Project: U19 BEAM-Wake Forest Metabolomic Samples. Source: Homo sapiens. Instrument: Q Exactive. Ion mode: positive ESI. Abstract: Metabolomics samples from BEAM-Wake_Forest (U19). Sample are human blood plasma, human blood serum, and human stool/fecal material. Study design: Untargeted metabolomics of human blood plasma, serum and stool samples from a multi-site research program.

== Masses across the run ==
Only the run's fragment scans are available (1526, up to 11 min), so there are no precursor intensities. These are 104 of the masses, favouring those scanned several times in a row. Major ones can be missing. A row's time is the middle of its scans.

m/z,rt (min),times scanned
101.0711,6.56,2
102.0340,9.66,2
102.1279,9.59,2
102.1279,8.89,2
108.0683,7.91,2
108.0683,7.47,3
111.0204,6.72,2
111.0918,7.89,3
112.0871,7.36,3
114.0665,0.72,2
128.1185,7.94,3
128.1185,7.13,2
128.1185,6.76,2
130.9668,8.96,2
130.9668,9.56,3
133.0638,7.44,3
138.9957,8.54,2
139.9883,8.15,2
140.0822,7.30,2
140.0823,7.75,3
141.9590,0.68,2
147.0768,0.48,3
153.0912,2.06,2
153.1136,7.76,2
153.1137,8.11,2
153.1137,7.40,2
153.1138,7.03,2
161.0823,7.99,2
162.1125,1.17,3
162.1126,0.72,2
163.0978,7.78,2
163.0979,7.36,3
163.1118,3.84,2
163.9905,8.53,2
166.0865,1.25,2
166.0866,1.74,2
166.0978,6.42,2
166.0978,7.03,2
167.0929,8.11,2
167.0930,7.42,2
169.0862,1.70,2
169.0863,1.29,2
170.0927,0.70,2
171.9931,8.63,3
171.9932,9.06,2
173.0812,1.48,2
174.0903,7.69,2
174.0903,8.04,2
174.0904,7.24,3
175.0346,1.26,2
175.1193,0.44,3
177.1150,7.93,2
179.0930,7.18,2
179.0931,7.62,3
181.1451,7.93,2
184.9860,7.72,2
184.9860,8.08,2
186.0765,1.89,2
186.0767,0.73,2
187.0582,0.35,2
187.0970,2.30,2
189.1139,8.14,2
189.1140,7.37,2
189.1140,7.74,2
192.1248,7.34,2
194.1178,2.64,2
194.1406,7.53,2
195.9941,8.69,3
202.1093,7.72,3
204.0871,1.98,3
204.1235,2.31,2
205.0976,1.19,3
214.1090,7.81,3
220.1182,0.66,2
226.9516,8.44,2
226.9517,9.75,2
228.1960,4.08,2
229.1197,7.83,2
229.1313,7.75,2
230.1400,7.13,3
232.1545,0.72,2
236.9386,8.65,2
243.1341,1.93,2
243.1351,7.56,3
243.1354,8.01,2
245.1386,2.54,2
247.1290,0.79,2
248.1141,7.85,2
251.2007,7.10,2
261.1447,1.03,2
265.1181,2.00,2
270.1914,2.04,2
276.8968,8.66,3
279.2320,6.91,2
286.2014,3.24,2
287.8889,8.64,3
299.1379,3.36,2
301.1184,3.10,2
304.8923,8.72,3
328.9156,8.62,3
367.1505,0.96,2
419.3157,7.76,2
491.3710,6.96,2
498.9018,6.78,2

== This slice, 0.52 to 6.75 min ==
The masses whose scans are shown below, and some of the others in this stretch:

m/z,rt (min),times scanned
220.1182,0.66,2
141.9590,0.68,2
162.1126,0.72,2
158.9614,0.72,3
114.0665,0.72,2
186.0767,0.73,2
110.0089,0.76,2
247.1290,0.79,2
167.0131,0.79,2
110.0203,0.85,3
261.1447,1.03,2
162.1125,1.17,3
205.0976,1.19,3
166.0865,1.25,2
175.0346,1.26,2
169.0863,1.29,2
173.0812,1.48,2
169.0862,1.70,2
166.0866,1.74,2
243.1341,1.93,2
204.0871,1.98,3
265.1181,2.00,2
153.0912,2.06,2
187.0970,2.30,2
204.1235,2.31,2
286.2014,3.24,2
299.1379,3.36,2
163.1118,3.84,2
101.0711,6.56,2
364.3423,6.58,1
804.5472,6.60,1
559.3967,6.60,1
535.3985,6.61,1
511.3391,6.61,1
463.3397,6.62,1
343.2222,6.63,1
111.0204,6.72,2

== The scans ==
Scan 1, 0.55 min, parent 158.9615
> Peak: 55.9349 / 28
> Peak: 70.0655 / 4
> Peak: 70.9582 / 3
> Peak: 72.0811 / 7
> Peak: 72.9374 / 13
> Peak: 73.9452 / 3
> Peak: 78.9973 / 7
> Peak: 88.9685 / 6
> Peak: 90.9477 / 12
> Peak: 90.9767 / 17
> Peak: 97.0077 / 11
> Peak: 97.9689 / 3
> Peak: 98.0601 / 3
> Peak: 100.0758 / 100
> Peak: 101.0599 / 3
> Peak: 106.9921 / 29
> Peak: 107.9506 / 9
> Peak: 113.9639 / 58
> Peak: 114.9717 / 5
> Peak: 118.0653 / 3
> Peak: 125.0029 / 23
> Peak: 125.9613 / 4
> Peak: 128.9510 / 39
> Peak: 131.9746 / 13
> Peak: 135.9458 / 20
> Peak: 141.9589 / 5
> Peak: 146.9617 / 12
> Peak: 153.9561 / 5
Reads as salt cluster ion.

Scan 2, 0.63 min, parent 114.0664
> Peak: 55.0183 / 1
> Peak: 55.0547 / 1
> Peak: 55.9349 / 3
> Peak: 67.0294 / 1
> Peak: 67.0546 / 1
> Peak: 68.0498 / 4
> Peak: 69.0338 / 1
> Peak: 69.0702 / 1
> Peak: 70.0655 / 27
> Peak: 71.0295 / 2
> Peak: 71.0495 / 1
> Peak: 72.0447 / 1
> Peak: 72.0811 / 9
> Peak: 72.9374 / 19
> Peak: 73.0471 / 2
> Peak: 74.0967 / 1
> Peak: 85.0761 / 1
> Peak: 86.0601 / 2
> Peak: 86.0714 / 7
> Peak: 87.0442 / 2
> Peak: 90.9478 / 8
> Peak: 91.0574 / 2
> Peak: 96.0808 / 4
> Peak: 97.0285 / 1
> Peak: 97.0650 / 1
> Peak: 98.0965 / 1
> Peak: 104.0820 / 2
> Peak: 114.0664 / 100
Ion formula probably C4H8N3O+.

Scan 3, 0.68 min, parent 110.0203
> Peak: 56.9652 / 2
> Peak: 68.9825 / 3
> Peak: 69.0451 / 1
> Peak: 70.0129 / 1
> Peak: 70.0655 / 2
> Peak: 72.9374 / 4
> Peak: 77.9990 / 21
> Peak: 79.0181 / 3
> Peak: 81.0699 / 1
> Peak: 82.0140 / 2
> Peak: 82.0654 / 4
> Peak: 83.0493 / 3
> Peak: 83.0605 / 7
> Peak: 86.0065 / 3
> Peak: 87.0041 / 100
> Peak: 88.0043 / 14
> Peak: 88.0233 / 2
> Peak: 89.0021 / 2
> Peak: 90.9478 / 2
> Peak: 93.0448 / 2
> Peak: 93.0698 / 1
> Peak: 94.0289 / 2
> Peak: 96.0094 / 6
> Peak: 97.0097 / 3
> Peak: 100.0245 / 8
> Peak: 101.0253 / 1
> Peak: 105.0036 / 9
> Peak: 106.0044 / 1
Reads as inorganic or metal-containing ion.

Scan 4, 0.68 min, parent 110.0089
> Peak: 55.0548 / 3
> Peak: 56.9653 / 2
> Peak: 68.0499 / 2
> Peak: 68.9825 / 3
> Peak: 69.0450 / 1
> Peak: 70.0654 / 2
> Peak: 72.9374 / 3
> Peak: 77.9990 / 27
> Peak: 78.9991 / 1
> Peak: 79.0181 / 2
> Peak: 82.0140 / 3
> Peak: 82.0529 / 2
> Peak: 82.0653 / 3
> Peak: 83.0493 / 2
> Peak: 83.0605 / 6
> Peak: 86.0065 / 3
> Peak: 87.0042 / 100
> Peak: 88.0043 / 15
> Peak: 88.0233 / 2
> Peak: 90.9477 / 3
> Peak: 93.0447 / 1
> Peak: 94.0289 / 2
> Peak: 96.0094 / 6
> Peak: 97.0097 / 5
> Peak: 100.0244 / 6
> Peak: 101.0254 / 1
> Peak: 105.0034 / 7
Probably not a sample metabolite as such: magnesium adduct ion, MgC3H4NO2+.

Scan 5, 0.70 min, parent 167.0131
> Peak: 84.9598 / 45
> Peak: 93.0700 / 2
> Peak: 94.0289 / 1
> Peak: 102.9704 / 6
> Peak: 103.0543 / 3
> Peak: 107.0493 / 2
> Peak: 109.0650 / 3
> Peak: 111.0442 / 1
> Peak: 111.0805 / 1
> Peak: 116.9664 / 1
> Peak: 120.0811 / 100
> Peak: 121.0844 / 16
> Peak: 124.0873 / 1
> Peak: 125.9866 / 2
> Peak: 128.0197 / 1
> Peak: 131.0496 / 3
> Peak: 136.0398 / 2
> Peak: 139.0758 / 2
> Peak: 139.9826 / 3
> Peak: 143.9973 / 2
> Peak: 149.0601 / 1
Probably not a sample metabolite as such: calcium adduct ion, CaC5H7N2O2+. A better scan would help confirm this.

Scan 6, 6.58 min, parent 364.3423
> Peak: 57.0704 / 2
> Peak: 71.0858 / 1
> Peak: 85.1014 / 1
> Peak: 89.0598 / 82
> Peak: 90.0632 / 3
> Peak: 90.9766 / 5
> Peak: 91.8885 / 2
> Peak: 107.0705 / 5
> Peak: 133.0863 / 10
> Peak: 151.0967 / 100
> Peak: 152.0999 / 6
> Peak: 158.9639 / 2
Tentatively 2-[2-(2-tetradecoxyethoxy)ethoxy]ethanol, CCCCCCCCCCCCCCOCCOCCOCCO or a related isomer (C20H42O4, [M+NH4]+).
Peaks:
  107.0705 C4H11O3+
  151.0967 C6H15O4+

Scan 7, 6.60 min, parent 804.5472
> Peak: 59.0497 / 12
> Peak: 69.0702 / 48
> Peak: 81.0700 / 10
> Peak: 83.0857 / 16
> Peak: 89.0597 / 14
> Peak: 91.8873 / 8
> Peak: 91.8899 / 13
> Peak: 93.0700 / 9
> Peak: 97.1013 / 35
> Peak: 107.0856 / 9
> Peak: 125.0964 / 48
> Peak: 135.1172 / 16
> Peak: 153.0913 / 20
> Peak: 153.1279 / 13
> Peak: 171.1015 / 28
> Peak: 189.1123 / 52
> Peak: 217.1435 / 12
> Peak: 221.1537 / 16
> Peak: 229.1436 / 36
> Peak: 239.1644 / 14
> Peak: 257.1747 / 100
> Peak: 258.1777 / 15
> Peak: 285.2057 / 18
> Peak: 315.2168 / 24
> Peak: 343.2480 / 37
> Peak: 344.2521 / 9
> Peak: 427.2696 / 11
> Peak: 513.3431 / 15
Ion C42H78NO13+, likely [M+NH4]+ of C42H74O13; structure open.
Peaks:
  59.0497 C3H7O+
  69.0702 C5H9+
  81.0700 C6H9+
  83.0857 C6H11+
  89.0597 C4H9O2+
  93.0700 C7H9+
  97.1013 C7H13+
  107.0856 C8H11+
  125.0964 C8H13O+
  135.1172 C10H15+
  153.0913 C9H13O2+
  153.1279 C10H17O+
  171.1015 C9H15O3+
  189.1123 C9H17O4+
  217.1435 C11H21O4+
  221.1537 C14H21O2+
  229.1436 C12H21O4+
  239.1644 C14H23O3+
  257.1747 C14H25O4+
  285.2057 C16H29O4+
  315.2168 C17H31O5+
  343.2480 C19H35O5+
  427.2696 C23H39O7+
  513.3431 C28H49O8+

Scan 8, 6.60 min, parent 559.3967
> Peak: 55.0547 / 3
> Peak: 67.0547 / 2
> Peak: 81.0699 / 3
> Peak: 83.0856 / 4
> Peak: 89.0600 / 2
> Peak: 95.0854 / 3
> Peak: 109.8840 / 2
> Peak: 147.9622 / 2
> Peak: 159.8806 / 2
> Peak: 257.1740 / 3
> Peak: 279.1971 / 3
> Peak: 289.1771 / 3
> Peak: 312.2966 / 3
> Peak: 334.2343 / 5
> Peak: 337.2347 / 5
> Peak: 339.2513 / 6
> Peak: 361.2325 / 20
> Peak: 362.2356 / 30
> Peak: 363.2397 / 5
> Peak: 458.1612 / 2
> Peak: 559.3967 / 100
Low-mass fragments fit 95.0854 C7H11+, 89.0600 C4H9O2+, 83.0856 C6H11+, 81.0699 C6H9+, 67.0547 C5H7+, 55.0547 C4H7+.

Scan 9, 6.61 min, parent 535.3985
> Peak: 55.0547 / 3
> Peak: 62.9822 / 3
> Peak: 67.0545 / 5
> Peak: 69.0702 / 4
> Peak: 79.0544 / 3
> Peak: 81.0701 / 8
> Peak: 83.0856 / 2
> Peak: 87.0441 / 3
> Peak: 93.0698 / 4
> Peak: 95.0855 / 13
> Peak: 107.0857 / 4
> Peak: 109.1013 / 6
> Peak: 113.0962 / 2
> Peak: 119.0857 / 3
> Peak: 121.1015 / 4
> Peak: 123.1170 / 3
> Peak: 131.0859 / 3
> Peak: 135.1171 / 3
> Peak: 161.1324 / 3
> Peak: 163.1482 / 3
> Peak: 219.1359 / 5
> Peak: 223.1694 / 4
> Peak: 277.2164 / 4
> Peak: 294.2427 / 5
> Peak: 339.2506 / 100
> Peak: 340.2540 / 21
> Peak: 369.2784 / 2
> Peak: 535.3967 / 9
Low-mass fragments fit 109.1013 C8H13+, 95.0855 C7H11+, 81.0701 C6H9+, 67.0545 C5H7+.

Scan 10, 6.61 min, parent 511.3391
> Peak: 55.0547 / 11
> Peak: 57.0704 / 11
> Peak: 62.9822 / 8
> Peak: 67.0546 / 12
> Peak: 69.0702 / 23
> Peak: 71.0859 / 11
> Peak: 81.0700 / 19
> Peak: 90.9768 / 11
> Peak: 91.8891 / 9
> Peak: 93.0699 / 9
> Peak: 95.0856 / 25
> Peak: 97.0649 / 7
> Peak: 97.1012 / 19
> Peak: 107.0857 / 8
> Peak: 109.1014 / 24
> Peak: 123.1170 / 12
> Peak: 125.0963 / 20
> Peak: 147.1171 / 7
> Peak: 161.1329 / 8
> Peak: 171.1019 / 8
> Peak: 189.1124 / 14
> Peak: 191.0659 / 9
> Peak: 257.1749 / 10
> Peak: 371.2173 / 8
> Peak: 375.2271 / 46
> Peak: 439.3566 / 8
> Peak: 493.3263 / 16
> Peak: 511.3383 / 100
Ion formula probably C30H48NaO5+. Another ion of the same compound would help confirm this.
Peaks:
  55.0547 C4H7+
  57.0704 C4H9+
  67.0546 C5H7+
  69.0702 C5H9+
  71.0859 C5H11+
  81.0700 C6H9+
  93.0699 C7H9+
  95.0856 C7H11+
  97.0649 C6H9O+
  97.1012 C7H13+
  107.0857 C8H11+
  109.1014 C8H13+
  123.1170 C9H15+
  125.0963 C8H13O+
  147.1171 C11H15+
  161.1329 C12H17+
  171.1019 C9H15O3+
  189.1124 C9H17O4+
  257.1749 C14H25O4+
  511.3383 C30H48NaO5+ (precursor)

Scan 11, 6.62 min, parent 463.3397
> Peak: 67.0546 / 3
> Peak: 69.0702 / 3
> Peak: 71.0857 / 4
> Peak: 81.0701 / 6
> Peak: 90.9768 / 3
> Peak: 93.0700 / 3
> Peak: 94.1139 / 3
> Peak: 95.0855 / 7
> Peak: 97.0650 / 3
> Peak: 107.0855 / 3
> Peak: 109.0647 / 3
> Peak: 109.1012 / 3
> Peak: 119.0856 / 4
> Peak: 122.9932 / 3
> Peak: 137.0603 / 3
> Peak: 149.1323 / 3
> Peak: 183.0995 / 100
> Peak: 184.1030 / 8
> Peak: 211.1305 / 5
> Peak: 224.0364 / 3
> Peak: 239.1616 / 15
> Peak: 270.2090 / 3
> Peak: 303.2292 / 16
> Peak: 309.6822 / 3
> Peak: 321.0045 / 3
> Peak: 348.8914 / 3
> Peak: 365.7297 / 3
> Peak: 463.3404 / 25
Candidate ion formulas, none certain: C26H48NaO5+ 0.11. Low-mass fragments fit 95.0855 C7H11+, 81.0701 C6H9+.

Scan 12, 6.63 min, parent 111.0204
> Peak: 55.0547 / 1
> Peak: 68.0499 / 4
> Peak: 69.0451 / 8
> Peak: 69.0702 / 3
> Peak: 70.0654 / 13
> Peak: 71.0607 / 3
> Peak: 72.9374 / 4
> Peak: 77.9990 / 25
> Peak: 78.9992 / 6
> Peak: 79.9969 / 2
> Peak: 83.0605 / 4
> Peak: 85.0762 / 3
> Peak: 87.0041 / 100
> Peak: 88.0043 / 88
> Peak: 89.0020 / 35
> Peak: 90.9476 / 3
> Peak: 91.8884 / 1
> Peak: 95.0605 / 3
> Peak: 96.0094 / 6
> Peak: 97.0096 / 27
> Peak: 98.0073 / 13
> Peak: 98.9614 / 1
Not annotated.

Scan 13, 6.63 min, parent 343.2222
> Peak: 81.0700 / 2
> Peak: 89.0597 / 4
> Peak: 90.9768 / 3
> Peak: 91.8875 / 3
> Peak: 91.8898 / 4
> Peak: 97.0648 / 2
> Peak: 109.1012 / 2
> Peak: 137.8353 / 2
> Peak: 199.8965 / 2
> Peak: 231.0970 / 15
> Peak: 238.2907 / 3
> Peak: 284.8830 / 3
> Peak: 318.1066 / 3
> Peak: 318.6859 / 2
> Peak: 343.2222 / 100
Low-mass fragments fit 109.1012 C8H13+, 97.0648 C6H9O+, 89.0597 C4H9O2+, 81.0700 C6H9+. Commonly read as 89.0597 (polyethylene glycol unit), though other structures fit.

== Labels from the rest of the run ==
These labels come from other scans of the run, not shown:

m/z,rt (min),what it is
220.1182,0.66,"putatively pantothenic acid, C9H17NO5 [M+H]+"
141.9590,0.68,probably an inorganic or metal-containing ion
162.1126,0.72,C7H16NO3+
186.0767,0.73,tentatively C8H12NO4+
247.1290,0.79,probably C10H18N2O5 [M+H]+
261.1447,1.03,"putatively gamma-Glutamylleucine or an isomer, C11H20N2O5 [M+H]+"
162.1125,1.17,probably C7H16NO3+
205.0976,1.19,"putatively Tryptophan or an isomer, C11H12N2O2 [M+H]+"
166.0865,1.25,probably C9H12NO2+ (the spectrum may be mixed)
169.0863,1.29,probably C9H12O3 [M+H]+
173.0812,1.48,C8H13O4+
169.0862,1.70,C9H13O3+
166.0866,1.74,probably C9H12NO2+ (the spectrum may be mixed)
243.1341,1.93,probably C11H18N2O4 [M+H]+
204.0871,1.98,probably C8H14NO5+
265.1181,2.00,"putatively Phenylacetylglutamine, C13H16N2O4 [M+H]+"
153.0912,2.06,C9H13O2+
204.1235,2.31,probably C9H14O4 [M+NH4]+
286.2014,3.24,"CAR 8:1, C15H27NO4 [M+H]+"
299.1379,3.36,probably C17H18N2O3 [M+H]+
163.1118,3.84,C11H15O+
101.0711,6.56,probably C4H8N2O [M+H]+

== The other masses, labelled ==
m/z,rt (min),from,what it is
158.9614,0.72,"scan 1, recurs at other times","probably a salt cluster ion (perhaps background, or a peak's tail)"
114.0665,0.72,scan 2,tentatively C4H8N3O+
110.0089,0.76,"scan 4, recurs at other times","probably a magnesium adduct ion (perhaps background, or a peak's tail)"
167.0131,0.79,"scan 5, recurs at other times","probably a calcium adduct ion (perhaps background, or a peak's tail)"
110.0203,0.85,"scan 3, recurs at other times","probably an inorganic or metal-containing ion (perhaps background, or a peak's tail)"
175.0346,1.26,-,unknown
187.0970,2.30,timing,probably [M+H]+ of the molecule that gives 204.1235 (C9H14O4)
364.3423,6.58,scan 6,"tentatively 2-[2-(2-tetradecoxyethoxy)ethoxy]ethanol or an isomer, C20H42O4 [M+NH4]+, usually a lab contaminant"
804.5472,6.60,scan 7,probably C42H74O13 [M+NH4]+
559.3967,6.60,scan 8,unknown
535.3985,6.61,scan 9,unknown
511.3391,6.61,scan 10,tentatively C30H48NaO5+
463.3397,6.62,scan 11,unknown
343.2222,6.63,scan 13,unknown
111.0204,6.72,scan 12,unknown

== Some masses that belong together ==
- At 2.31 min, 2 masses probably come from one molecule, C9H14O4: 204.1235 [M+NH4]+ and 187.0970 [M+H]+.